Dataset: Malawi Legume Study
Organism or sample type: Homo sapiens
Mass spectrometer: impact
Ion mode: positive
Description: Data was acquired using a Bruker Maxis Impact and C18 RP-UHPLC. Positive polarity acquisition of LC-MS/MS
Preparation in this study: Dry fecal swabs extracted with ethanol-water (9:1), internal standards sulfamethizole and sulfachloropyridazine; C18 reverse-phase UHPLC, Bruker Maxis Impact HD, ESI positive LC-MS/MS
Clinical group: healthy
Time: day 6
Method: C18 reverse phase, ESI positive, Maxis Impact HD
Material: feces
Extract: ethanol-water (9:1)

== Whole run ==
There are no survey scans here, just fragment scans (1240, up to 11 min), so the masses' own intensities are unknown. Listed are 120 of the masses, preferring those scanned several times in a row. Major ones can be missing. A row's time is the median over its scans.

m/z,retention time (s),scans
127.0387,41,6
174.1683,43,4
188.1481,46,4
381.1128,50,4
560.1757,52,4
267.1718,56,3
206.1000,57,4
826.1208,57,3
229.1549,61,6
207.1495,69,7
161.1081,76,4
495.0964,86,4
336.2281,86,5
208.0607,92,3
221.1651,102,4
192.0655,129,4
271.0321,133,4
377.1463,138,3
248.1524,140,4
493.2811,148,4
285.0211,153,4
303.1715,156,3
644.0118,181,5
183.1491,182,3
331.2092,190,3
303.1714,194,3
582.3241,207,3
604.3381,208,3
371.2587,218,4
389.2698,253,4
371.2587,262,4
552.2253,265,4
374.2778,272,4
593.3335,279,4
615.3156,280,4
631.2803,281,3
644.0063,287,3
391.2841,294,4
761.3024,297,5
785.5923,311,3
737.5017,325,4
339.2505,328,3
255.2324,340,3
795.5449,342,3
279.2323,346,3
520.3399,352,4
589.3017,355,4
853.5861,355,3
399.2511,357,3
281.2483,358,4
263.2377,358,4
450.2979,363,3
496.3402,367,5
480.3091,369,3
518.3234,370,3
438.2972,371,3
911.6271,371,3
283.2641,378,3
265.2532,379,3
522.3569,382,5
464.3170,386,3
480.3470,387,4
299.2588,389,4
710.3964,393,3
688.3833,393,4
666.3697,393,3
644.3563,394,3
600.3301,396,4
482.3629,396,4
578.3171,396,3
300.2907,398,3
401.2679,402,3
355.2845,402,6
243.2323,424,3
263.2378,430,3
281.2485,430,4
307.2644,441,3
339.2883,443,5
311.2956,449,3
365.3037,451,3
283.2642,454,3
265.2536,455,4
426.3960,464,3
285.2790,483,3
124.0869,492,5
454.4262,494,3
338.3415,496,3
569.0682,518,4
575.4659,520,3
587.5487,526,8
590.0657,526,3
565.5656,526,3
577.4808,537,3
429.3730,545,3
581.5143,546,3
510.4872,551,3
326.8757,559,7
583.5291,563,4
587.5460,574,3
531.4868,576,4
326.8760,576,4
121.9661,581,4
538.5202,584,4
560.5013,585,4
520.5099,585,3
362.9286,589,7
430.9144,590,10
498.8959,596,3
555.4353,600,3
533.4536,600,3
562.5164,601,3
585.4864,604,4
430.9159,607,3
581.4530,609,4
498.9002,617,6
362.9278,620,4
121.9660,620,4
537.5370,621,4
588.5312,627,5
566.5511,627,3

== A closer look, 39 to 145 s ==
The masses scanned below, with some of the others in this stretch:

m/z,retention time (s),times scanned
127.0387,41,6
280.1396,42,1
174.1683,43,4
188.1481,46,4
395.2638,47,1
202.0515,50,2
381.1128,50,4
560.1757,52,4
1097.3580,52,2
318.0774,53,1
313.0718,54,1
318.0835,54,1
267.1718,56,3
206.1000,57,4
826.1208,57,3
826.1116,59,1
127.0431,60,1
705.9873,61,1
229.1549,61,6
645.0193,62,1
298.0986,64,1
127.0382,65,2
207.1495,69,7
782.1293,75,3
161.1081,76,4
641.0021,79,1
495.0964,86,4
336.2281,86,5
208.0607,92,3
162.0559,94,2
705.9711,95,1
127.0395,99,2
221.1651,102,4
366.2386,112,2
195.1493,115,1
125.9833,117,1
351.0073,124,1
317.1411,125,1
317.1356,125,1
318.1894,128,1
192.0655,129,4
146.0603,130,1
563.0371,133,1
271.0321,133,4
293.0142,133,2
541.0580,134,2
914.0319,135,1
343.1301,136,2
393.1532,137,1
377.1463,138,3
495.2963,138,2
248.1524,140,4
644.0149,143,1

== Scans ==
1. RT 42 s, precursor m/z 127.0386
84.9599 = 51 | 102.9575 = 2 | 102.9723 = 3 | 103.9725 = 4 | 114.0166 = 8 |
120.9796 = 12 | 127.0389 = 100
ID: Likely inorganic or metal-containing ion. (p = 0.80)

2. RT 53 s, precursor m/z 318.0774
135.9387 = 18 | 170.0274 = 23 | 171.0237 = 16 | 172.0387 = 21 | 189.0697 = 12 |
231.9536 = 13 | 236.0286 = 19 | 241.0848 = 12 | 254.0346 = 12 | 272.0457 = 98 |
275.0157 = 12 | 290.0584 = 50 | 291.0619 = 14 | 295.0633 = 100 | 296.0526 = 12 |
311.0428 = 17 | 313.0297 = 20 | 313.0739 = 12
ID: Unassigned.

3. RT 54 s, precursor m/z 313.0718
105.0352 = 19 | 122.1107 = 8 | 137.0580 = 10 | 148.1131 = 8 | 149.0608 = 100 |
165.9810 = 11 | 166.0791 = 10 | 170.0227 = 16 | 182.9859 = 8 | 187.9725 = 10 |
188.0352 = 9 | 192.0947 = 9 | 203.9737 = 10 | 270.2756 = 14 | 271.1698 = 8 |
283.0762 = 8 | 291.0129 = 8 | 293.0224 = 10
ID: Best ion formula, uncertain: C17H13O6+. (p = 0.55).
Annotated peaks:
- 149.0608: C9H9O2+

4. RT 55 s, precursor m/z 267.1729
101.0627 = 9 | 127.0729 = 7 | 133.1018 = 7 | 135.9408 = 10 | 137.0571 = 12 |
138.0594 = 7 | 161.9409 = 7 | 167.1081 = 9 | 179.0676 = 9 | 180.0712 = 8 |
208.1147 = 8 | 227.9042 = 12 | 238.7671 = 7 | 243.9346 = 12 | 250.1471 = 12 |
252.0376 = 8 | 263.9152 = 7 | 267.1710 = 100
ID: Best ion formula, uncertain: C14H23N2O3+. This scan alone may not settle the call.

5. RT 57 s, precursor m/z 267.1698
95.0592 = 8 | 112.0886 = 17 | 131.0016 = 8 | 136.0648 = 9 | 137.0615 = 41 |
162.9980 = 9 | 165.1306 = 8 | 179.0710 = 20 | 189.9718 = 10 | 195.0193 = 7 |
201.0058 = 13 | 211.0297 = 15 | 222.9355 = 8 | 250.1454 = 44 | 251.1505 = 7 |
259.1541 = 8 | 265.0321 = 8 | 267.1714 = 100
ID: Best ion formula, uncertain: C14H23N2O3+.

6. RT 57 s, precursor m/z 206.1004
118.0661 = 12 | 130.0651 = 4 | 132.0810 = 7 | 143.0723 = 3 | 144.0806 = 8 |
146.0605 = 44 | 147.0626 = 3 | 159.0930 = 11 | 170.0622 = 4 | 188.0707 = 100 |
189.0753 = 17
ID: By mass alone: 132.0810 C9H10N+, 118.0661 C8H8N+.

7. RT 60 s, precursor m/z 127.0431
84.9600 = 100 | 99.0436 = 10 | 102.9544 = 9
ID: Likely inorganic or metal-containing ion. This scan alone may not settle the call. (p = 0.59)

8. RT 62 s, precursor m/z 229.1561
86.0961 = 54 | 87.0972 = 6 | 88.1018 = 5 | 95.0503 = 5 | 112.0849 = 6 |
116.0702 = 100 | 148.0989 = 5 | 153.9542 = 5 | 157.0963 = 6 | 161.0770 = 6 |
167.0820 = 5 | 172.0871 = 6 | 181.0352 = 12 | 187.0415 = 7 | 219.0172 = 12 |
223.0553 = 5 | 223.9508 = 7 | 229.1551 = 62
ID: Ion C11H21N2O3+, likely [M+H]+ of C11H20N2O3; structure open. (p = 0.80). Likely class: Carboxylic acids and derivatives.
Annotated peaks:
- 229.1551: C11H21N2O3+ (precursor)
- 167.0820: C8H11N2O2+
- 116.0702: C5H10NO2+
- 95.0503: C6H7O+
- 86.0961: C5H12N+
Possible structures for C11H20N2O3 [M+H]+ (probability):
- 0.13 H-Ile-Pro-OH, CCC(C)C(N)C(=O)N1CCCC1C(=O)O
- 0.09 Leucylproline, CC(C)CC(N)C(=O)N1CCCC1C(=O)O
- 0.78 something else

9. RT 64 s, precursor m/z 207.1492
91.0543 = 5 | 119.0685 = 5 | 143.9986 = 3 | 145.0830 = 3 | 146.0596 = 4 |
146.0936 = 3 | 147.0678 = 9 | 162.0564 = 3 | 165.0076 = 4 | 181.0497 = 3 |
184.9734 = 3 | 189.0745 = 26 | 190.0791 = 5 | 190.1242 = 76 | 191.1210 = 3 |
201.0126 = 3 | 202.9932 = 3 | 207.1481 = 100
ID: Ion C12H19N2O+, likely [M+H]+ of C12H18N2O; structure open. (p = 0.95).
Annotated peaks:
- 207.1481: C12H19N2O+ (precursor)
- 190.1242: C12H16NO+
- 91.0543: C7H7+

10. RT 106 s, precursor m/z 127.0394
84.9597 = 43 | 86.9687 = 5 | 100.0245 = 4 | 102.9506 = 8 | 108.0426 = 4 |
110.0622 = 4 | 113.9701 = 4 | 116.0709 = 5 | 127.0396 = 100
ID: Best ion formula, uncertain: C6H7O3+. This scan alone may not settle the call.

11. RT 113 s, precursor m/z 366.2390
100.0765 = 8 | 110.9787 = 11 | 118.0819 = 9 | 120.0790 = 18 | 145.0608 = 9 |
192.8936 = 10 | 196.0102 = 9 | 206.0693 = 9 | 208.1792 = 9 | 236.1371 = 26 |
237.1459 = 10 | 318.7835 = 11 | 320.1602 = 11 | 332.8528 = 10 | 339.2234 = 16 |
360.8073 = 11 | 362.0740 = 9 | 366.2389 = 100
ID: The ion is C19H32N3O4+. This scan alone may not settle the call.

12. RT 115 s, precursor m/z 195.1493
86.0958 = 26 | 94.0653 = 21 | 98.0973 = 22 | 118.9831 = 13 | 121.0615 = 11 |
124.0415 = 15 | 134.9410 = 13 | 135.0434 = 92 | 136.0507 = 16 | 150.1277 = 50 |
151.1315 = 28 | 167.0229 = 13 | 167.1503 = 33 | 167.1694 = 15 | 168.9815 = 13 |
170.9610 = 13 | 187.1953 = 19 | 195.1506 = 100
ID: The ion is C11H19N2O+. This scan alone may not settle the call.

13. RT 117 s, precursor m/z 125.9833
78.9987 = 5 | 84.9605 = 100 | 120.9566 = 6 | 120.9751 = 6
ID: Likely inorganic or metal-containing ion. (p = 0.80)

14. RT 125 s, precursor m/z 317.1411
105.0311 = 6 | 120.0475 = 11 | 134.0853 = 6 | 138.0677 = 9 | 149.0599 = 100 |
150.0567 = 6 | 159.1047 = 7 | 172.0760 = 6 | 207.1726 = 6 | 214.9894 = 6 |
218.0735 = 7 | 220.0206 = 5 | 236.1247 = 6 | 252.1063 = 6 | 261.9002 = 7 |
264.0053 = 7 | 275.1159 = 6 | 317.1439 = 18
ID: Best ion formula, uncertain: C18H21O5+. This scan alone may not settle the call. (p = 0.63).
Annotated peaks:
- 149.0599: C9H9O2+

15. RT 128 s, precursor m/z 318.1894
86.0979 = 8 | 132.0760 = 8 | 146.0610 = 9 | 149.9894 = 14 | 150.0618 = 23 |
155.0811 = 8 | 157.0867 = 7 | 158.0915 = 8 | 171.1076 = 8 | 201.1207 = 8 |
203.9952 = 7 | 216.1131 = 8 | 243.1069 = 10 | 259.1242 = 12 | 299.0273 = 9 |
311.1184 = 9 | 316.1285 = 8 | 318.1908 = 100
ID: The ion is C15H28NO6+. This scan alone may not settle the call.

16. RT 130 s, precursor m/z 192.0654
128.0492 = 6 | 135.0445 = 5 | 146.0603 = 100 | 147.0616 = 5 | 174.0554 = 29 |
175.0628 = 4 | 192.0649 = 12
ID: Likely (2-oxo-2,3-dihydro-1H-indol-3-yl)acetic acid, O=C(O)CC1C(O)=Nc2ccccc21 (C10H9NO3, [M+H]+). (p = 0.78). Likely class: Indoles and derivatives.
Annotated peaks:
- 192.0649: C10H10NO3+ (precursor)
- 174.0554: C10H8NO2+
- 146.0603: C9H8NO+
- 135.0445: C8H7O2+
- 128.0492: C9H6N+
Possible structures for C10H9NO3 [M+H]+ (probability):
- 0.78 (2-oxo-2,3-dihydro-1H-indol-3-yl)acetic acid, O=C(O)CC1C(O)=Nc2ccccc21
- 0.03 4-hydroxy-1,2-dihydroquinoline-2-carboxylic acid, O=C(O)C1C=C(O)c2ccccc2N1
- 0.19 something else

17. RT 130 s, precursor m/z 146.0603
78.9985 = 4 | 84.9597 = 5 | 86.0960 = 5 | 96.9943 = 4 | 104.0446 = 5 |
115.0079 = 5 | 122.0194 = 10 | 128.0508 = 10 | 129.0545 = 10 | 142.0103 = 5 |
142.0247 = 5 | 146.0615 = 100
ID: Best ion formula, uncertain: C9H8NO+. Possibly formed in the source.

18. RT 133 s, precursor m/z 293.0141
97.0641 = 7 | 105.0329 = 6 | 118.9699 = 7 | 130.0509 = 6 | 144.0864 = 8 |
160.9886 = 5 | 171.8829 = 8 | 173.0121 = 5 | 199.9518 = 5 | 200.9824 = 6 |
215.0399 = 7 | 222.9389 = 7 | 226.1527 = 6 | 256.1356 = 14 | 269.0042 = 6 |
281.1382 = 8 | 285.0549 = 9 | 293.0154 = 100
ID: Best ion formula, uncertain: C9H10N4NaO2S2+. This scan alone may not settle the call.

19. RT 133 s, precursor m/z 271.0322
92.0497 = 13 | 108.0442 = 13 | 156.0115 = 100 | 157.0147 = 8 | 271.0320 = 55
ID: C9H10N4O2S2, seen as [M+H]+. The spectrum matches sulfamethizole, Cc1nnc(NS(=O)(=O)c2ccc(N)cc2)s1 (MSI level 2).
Annotated peaks:
- 271.0320: C9H11N4O2S2+ (precursor)
- 156.0115: C6H6NO2S+ (*S(=O)(=O)c1ccc(N)cc1)
- 108.0442: C6H6NO+
- 92.0497: C6H6N+ (*c1ccc(N)cc1)

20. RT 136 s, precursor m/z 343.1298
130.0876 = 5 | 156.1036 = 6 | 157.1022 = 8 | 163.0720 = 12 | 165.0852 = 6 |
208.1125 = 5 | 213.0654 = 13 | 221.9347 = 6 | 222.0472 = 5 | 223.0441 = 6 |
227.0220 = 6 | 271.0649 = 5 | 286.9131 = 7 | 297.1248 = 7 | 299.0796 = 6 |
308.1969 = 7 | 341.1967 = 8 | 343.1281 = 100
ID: Best ion formula, uncertain: C18H19N2O5+.

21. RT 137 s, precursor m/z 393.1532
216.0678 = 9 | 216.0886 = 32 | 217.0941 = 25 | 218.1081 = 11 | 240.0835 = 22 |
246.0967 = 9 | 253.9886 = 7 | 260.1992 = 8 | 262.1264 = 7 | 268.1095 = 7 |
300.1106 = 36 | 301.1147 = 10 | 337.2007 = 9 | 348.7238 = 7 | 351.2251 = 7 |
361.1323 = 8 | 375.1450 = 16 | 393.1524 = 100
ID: Best ion formula, uncertain: C16H21N6O6+. (p = 0.58).
Annotated peaks:
- 393.1524: C16H21N6O6+ (precursor)
- 375.1450: C16H19N6O5+
- 300.1106: C14H14N5O3+
- 268.1095: C15H14N3O2+
- 217.0941: C7H13N4O4+
- 216.0678: C12H10NO3+
Possible structures for C16H20N6O6 [M+H]+ (probability):
- 0.29 COC(=O)NC(C(=O)OC)C(O)Cc1c(C)nc2n(C)c3nc[nH]c3c(=O)n12
- 0.71 something else

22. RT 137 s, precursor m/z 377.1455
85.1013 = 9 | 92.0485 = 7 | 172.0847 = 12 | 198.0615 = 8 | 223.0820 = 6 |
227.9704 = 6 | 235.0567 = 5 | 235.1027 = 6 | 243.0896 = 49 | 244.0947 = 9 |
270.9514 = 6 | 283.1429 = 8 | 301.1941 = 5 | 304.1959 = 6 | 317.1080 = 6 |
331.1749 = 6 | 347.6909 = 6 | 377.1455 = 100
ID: [M+H]+ of C17H20N4O6; best candidate, uncertain: Riboflavin, Cc1cc2nc3c(=O)[nH]c(=O)nc-3n(CC(O)C(O)C(O)CO)c2cc1C. (p = 0.56).
Annotated peaks:
- 377.1455: C17H21N4O6+ (precursor)
- 235.1027: C7H15N4O5+
- 223.0820: C9H11N4O3+
- 92.0485: C6H6N+
- 85.1013: C6H13+
Possible structures for C17H20N4O6 [M+H]+ (probability):
- 0.56 Riboflavin, Cc1cc2nc3c(=O)[nH]c(=O)nc-3n(CC(O)C(O)C(O)CO)c2cc1C
- 0.14 Cc1ccc2c(nc3c(=O)[nH]c(=O)nc-3n2CC(O)C(O)C(O)CO)c1C
- 0.30 something else

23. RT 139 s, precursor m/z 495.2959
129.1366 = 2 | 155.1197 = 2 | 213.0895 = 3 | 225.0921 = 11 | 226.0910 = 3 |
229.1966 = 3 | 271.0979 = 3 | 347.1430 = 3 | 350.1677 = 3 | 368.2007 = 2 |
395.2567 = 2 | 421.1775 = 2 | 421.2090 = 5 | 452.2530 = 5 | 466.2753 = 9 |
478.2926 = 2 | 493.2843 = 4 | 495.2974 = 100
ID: Ion C28H39N4O4+, likely [M+H]+ of C28H38N4O4; structure open. This scan alone may not settle the call. (p = 0.71).
Annotated peaks:
- 495.2974: C28H39N4O4+ (precursor)
- 466.2753: C27H36N3O4+
- 452.2530: C26H34N3O4+
- 395.2567: C26H35O3+
- 229.1966: C17H25+
- 225.0921: C15H13O2+
- 155.1197: C8H15N2O+
Possible structures for C28H38N4O4 [M+H]+ (probability):
- 0.11 O=C1CC2NCCCNCCCCN(CCCN1)C(=O)CCc1ccc(O)c(c1)Oc1ccc2cc1 (in silico)
- 0.89 something else

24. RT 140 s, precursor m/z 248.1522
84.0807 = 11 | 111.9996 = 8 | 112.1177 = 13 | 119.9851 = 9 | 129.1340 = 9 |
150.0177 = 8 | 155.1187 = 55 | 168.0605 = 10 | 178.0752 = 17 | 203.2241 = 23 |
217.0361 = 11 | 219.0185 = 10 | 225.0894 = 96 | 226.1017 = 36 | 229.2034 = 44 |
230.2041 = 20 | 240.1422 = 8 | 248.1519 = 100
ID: By mass alone: 84.0807 C5H10N+.

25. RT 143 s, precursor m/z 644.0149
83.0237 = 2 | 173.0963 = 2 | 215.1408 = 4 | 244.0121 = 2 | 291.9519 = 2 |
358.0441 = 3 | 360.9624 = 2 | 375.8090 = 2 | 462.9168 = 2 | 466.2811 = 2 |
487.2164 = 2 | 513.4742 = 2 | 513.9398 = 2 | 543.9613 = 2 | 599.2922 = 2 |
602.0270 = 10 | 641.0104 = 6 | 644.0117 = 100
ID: By mass alone: 83.0237 C3H3N2O+.

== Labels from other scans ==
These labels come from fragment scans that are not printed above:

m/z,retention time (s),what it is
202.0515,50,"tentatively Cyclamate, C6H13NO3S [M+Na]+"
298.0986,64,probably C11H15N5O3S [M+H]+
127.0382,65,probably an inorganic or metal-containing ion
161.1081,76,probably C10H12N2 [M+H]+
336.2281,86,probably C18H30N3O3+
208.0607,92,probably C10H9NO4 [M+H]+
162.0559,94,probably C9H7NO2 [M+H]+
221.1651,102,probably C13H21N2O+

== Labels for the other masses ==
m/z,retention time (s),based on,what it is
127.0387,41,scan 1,probably an inorganic or metal-containing ion
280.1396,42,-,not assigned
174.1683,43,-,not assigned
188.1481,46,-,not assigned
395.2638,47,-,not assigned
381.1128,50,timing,probably [2M+Na]+ of the molecule that gives 202.0515 (tentatively Cyclamate)
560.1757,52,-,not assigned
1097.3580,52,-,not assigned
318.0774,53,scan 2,not assigned
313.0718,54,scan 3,tentatively C17H13O6+
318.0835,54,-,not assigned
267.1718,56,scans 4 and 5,tentatively C14H23N2O3+
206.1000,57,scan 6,not assigned
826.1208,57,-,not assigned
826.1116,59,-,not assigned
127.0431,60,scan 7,probably an inorganic or metal-containing ion
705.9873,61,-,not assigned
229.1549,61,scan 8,probably C11H20N2O3 [M+H]+
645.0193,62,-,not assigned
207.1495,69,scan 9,probably C12H18N2O [M+H]+
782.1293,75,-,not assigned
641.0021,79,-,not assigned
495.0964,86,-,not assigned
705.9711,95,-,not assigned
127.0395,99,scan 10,tentatively C6H7O3+
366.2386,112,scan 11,probably C19H32N3O4+
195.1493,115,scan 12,probably C11H19N2O+
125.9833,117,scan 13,probably an inorganic or metal-containing ion
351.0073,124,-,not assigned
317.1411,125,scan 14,tentatively C18H21O5+
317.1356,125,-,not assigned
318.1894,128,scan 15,probably C15H28NO6+
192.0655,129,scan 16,"likely (2-oxo-2,3-dihydro-1H-indol-3-yl)acetic acid, C10H9NO3 [M+H]+"
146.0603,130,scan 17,tentatively C9H8NO+
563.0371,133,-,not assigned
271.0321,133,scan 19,"putatively sulfamethizole, C9H10N4O2S2 [M+H]+, often an added standard"
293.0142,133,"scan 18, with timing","probably [M+Na]+ of the molecule that gives 271.0321 (putatively sulfamethizole), often an added standard"
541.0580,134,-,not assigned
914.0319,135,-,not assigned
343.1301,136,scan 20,tentatively C18H19N2O5+
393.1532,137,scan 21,tentatively C16H21N6O6+
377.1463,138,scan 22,"tentatively Riboflavin, C17H20N4O6 [M+H]+"
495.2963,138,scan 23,probably C28H38N4O4 [M+H]+
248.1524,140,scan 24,not assigned
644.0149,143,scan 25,not assigned

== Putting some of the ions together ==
- At 50 s, 2 masses probably come from one molecule, tentatively Cyclamate (C6H13NO3S): 202.0515 [M+Na]+ and 381.1128 [2M+Na]+.
- At 133 s, 2 masses probably come from one molecule, putatively sulfamethizole (C9H10N4O2S2), often an added standard: 271.0321 [M+H]+ and 293.0142 [M+Na]+.